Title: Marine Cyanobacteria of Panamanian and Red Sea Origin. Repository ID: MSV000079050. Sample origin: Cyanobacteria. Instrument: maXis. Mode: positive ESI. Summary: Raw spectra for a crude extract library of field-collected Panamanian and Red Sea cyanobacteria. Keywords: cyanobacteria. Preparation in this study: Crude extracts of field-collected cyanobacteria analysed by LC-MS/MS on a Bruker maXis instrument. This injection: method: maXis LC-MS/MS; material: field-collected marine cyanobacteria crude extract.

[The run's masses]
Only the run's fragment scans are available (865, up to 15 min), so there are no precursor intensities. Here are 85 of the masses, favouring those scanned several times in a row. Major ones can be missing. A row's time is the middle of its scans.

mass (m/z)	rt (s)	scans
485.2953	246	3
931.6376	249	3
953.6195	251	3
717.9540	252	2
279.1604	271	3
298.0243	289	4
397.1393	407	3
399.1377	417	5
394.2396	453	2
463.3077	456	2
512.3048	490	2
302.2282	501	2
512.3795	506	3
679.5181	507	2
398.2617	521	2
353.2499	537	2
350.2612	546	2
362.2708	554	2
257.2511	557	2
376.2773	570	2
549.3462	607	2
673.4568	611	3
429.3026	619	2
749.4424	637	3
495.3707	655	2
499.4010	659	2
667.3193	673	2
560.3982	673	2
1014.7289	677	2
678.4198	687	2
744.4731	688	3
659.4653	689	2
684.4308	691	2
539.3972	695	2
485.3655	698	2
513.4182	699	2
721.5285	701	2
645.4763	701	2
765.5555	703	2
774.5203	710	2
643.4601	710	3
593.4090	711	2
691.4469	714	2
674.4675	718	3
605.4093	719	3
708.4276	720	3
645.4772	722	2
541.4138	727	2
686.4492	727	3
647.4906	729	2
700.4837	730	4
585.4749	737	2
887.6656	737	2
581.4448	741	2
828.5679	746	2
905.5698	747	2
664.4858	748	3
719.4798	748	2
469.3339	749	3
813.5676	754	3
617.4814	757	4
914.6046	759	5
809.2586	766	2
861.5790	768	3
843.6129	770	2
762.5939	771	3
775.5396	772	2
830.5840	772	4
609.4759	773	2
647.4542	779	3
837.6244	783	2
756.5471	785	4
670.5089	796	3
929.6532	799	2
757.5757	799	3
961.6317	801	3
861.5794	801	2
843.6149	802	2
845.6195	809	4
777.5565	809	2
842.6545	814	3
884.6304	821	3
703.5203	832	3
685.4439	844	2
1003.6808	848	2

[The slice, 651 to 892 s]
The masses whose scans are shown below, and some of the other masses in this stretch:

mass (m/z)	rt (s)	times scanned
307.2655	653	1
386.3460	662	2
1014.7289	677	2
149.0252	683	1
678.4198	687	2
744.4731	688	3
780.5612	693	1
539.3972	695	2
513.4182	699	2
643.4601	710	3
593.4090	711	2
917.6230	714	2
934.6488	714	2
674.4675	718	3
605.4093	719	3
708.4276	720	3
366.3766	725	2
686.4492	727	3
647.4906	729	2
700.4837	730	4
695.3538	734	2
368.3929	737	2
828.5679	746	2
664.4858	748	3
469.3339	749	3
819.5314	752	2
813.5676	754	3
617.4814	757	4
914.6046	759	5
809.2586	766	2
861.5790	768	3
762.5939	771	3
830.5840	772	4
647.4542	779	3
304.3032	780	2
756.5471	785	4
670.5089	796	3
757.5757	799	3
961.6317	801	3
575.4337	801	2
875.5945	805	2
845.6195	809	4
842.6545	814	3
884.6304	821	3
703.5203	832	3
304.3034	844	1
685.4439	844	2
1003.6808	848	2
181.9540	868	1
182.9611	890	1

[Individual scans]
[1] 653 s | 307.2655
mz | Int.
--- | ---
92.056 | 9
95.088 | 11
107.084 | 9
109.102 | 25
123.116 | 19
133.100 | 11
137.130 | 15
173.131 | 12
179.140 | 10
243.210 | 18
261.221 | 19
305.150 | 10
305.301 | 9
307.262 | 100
The ion is C20H35O2+.

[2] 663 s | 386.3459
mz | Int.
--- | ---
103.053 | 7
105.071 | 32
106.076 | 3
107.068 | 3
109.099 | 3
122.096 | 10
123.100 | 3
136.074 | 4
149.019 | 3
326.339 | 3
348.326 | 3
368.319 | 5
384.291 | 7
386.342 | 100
Likely formula C26H43NO ([M+H]+, ion C26H44NO+). (p = 0.74).
Peak formulas, by exact mass:
m/z 386.342 C26H44NO+ (precursor)
m/z 348.326 C23H42NO+ loss of C3H2
m/z 136.074 C8H10NO+
m/z 122.096 C8H12N+
m/z 105.071 C8H9+
m/z 103.053 C8H7+

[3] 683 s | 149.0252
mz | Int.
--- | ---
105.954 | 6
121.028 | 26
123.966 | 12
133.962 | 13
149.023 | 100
Likely inorganic or metal-containing ion. A better scan would help confirm this. (p = 0.59)

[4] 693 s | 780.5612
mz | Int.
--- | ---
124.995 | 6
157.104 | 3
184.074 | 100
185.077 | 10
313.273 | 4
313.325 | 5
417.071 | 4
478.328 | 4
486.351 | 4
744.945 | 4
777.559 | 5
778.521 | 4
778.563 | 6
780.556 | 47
Probably PC 36:5, C44H78NO8P, as [M+H]+. (p = 0.76).
Peak formulas, by exact mass:
m/z 780.556 C44H79NO8P+ (precursor)
m/z 478.328 C24H49NO6P+
m/z 313.273 C19H37O3+

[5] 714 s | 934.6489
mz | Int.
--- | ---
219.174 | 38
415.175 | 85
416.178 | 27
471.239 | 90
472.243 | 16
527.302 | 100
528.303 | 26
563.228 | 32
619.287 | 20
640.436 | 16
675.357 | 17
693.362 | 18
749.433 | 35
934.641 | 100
Likely formula C56H84O10 ([M+NH4]+, ion C56H88NO10+). This ion alone may not settle the call. (p = 0.75).
Peak formulas, by exact mass:
m/z 934.641 C56H88NO10+ (precursor)
m/z 749.433 C44H61O10+
m/z 693.362 C40H53O10+
m/z 527.302 C31H43O7+
m/z 471.239 C27H35O7+
m/z 415.175 C23H27O7+
m/z 219.174 C15H23O+

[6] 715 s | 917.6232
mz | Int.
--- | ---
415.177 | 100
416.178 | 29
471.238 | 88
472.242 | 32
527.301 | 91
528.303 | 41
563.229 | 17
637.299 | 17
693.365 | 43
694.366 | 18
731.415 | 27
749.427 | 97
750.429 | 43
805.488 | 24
Elutes with scan 5, and the two masses fit one molecule, C56H84O10, as [M+NH4]+ there and [M+H]+ here. [M+H]+ of C56H84O10; best candidate, uncertain: CC(C)(C)c1cc(CCC(=O)OCC(CO)(COC(=O)CCc2cc(C(C)(C)C)c(O)c(C(C)(C)C)c2)COC(=O)CCc2cc(C(C)(C)C)c(O)c(C(C)(C)C)c2)cc(C(C)(C)C)c1O. (p = 0.57).
Peak formulas, by exact mass:
m/z 805.488 C48H69O10+
m/z 749.427 C44H61O10+
m/z 731.415 C44H59O9+
m/z 693.365 C40H53O10+
m/z 637.299 C36H45O10+
m/z 563.229 C32H35O9+
m/z 527.301 C31H43O7+
m/z 471.238 C27H35O7+
m/z 415.177 C23H27O7+
Structure candidates for C56H84O10 [M+H]+, most likely first:
57% CC(C)(C)c1cc(CCC(=O)OCC(CO)(COC(=O)CCc2cc(C(C)(C)C)c(O)c(C(C)(C)C)c2)COC(=O)CCc2cc(C(C)(C)C)c(O)c(C(C)(C)C)c2)cc(C(C)(C)C)c1O
43% not listed

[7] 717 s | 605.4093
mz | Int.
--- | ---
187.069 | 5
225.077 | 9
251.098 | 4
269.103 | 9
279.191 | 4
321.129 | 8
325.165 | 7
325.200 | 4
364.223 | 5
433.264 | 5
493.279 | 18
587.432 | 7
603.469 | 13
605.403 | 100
Ion formula probably C33H58NaO8+. A better scan would help confirm this.

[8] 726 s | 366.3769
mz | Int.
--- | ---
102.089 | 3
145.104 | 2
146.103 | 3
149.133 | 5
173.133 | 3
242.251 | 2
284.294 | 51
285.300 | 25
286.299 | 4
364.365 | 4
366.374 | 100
Likely N-cyclohexyloctadecanamide, CCCCCCCCCCCCCCCCCC(=O)NC1CCCCC1 or a close isomer (C24H47NO, [M+H]+). (p = 0.75).
Peak formulas, by exact mass:
m/z 366.374 C24H48NO+ (precursor)
m/z 284.294 C18H38NO+ loss of C6H10
m/z 149.133 C11H17+

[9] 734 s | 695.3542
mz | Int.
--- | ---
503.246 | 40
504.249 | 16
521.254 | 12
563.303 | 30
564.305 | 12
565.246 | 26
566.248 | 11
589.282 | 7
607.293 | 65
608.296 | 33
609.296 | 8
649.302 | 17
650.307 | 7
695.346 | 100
Likely formula C40H46N4O7 ([M+H]+, ion C40H47N4O7+). (p = 0.76).
Peak formulas, by exact mass:
m/z 695.346 C40H47N4O7+ (precursor)
m/z 649.302 C38H41N4O6+ loss of C2H6O
m/z 607.293 C36H39N4O5+ loss of C4H8O2
m/z 589.282 C36H37N4O4+
m/z 563.303 C35H39N4O3+
Structure candidates for C40H46N4O7 [M+H]+, most likely first:
15% C=Cc1c(C)c2cc3nc(c4c5[nH]c(cc6nc(cc1[nH]2)C(C)=C6CC)c(C)c5C(=O)OC4(OCC)C(=O)OC)C(CCC(=O)OCCC)C3C (in silico)
85% not listed

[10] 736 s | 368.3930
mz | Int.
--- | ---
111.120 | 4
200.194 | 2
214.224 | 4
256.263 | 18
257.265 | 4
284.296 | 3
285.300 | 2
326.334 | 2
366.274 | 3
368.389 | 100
Tentatively N-octylhexadecanamide, CCCCCCCCCCCCCCCC(=O)NCCCCCCCC or a related isomer (C24H49NO, [M+H]+). A better scan would help confirm this. (p = 0.53).
Peak formulas, by exact mass:
m/z 368.389 C24H50NO+ (precursor)
m/z 284.296 C18H38NO+ loss of C6H12
m/z 256.263 C16H34NO+

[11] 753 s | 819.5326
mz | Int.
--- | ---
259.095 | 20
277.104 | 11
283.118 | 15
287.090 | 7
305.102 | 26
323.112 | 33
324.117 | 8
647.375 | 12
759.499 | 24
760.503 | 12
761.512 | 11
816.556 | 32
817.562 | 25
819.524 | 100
Likely formula C44H76O12 ([M+Na]+, ion C44H76NaO12+). (p = 0.75).
Peak formulas, by exact mass:
m/z 819.524 C44H76NaO12+ (precursor)
m/z 759.499 C42H72NaO10+ loss of C2H4O2
m/z 647.375 C34H56NaO10+

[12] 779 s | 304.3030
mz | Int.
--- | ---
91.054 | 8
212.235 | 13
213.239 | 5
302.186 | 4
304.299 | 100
Ion formula probably C21H38N+. A better scan would help confirm this.

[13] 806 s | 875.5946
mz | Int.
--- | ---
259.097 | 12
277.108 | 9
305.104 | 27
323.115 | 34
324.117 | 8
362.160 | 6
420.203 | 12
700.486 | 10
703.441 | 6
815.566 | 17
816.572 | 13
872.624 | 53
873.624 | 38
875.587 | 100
Ion formula probably C48H84NaO12+. (p = 0.57).
Peak formulas, by exact mass:
m/z 875.587 C48H84NaO12+ (precursor)
m/z 815.566 C46H80NaO10+ loss of C2H4O2
m/z 703.441 C38H64NaO10+
m/z 323.115 C16H19O7+
m/z 305.104 C16H17O6+
m/z 259.097 C15H15O4+

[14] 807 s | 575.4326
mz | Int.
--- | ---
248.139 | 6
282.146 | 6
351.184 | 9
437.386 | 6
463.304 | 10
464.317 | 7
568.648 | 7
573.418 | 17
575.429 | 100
Ion formula probably C33H60NaO6+. A better scan would help confirm this.

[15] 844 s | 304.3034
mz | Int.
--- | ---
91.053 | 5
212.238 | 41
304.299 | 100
Ion formula probably C21H38N+. (p = 0.80).
Peak formulas, by exact mass:
m/z 304.299 C21H38N+ (precursor)
m/z 212.238 C14H30N+ loss of C7H8
m/z 91.053 C7H7+

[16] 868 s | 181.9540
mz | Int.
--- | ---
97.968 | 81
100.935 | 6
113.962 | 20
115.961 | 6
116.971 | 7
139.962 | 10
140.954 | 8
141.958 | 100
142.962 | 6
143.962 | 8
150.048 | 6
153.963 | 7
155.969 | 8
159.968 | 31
Likely inorganic or metal-containing ion. (p = 0.80)

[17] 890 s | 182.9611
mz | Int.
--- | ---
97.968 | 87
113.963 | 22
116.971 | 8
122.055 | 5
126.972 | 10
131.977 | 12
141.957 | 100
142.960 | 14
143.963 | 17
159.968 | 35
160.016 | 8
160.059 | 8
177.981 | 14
Likely inorganic or metal-containing ion. (p = 0.80)

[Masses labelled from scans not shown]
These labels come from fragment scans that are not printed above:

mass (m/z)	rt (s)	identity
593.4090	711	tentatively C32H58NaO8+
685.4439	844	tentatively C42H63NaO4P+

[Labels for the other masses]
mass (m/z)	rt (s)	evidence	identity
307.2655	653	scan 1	probably C20H35O2+
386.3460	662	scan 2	probably C26H43NO [M+H]+
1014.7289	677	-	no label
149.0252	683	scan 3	probably an inorganic or metal-containing ion
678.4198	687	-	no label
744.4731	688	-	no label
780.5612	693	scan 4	likely PC 36:5, C44H78NO8P [M+H]+
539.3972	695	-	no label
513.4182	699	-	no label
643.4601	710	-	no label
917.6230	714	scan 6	tentatively CC(C)(C)c1cc(CCC(=O)OCC(CO)(COC(=O)CCc2cc(C(C)(C)C)c(O)c(C(C)(C)C)c2)COC(=O)CCc2cc(C(C)(C)C)c(O)c(C(C)(C)C)c2)cc(C(C)(C)C)c1O, C56H84O10 [M+H]+, usually a lab contaminant
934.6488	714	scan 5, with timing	probably [M+NH4]+ of the molecule that gives 917.6230 (C56H84O10), usually a lab contaminant
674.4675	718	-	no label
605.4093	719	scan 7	tentatively C33H58NaO8+
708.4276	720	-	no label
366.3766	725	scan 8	likely N-cyclohexyloctadecanamide or an isomer, C24H47NO [M+H]+, usually a lab contaminant
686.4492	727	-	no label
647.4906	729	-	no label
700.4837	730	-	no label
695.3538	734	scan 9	probably C40H46N4O7 [M+H]+
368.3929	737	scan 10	tentatively N-octylhexadecanamide or an isomer, C24H49NO [M+H]+, usually a lab contaminant
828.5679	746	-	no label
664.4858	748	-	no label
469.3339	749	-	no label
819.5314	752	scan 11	probably C44H76O12 [M+Na]+
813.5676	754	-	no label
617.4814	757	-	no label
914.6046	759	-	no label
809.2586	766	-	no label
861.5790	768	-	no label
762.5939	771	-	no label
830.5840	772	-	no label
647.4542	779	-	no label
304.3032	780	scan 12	tentatively C21H38N+
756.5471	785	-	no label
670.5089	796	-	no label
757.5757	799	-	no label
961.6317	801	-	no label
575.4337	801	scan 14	tentatively C33H60NaO6+
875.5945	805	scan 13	tentatively C48H84NaO12+
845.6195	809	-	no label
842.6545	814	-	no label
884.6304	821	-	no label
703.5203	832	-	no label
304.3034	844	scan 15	tentatively C21H38N+
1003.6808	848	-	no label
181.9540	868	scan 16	probably an inorganic or metal-containing ion
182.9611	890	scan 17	probably an inorganic or metal-containing ion

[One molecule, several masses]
- At 714 s, 2 masses probably come from one molecule, tentatively CC(C)(C)c1cc(CCC(=O)OCC(CO)(COC(=O)CCc2cc(C(C)(C)C)c(O)c(C(C)(C)C)c2)COC(=O)CCc2cc(C(C)(C)C)c(O)c(C(C)(C)C)c2)cc(C(C)(C)C)c1O (C56H84O10), usually a lab contaminant: 917.6230 [M+H]+ and 934.6488 [M+NH4]+.